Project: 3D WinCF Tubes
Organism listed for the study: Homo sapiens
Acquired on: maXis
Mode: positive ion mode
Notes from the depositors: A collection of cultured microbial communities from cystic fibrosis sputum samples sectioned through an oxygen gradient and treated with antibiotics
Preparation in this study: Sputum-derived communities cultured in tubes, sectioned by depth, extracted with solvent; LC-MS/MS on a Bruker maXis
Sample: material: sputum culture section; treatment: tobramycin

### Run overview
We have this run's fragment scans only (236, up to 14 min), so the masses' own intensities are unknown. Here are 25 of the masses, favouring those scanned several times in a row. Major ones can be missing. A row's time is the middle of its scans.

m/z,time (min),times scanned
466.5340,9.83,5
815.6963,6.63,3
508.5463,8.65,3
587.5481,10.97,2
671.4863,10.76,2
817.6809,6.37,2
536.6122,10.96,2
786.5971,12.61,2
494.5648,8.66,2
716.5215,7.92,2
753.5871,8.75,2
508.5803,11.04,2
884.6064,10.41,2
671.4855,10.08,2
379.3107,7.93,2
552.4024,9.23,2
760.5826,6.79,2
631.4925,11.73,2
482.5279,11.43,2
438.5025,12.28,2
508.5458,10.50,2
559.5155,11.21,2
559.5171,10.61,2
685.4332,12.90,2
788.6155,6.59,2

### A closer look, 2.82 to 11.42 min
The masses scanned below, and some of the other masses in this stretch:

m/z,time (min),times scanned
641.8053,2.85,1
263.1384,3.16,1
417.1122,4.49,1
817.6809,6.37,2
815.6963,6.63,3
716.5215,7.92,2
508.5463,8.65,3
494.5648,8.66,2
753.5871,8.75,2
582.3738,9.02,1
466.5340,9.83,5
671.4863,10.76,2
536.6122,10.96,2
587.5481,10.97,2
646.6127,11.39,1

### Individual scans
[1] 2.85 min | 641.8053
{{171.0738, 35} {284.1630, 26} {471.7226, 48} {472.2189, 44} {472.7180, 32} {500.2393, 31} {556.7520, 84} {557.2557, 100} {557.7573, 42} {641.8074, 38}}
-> Unknown.

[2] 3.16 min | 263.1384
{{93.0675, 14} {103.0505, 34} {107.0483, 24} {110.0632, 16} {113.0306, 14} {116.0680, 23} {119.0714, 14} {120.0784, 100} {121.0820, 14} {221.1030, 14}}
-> Ion C14H19N2O3+, likely [M+H]+ of C14H18N2O3; structure open. (p = 0.85). Class: Carboxylic acids and derivatives.
Peak formulas, by exact mass: 107.0483: C7H7O+; 103.0505: C3H7N2O2+

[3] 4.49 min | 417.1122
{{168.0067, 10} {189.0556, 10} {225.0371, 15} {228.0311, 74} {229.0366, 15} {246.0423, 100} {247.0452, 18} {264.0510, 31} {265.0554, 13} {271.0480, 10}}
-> Not annotated.

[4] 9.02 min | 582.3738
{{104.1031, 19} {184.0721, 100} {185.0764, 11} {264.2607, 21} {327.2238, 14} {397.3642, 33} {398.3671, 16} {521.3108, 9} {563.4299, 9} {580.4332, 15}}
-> Best ion formula, uncertain: C28H57NO9P+. (p = 0.60). Class: Glycerophospholipids.
Peak formulas, by exact mass: 397.3642: C25H49O3+

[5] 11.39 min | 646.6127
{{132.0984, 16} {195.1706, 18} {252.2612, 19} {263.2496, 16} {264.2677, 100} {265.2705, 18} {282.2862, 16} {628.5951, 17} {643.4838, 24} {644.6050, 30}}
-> Best ion formula, uncertain: C42H80NO3+. Much of the strong signal is not assigned to this ion.

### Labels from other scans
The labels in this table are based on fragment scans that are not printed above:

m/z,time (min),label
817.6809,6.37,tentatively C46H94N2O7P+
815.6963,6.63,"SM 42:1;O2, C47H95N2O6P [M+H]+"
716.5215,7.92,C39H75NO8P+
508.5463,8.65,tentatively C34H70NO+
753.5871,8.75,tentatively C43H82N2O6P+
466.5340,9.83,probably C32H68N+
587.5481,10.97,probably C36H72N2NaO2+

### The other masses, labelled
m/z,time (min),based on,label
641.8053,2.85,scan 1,unknown
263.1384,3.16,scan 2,probably C14H18N2O3 [M+H]+
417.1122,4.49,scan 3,unknown
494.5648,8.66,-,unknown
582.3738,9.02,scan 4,tentatively C28H57NO9P+
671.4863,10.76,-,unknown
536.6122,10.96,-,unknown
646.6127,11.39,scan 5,tentatively C42H80NO3+ (the spectrum may be mixed)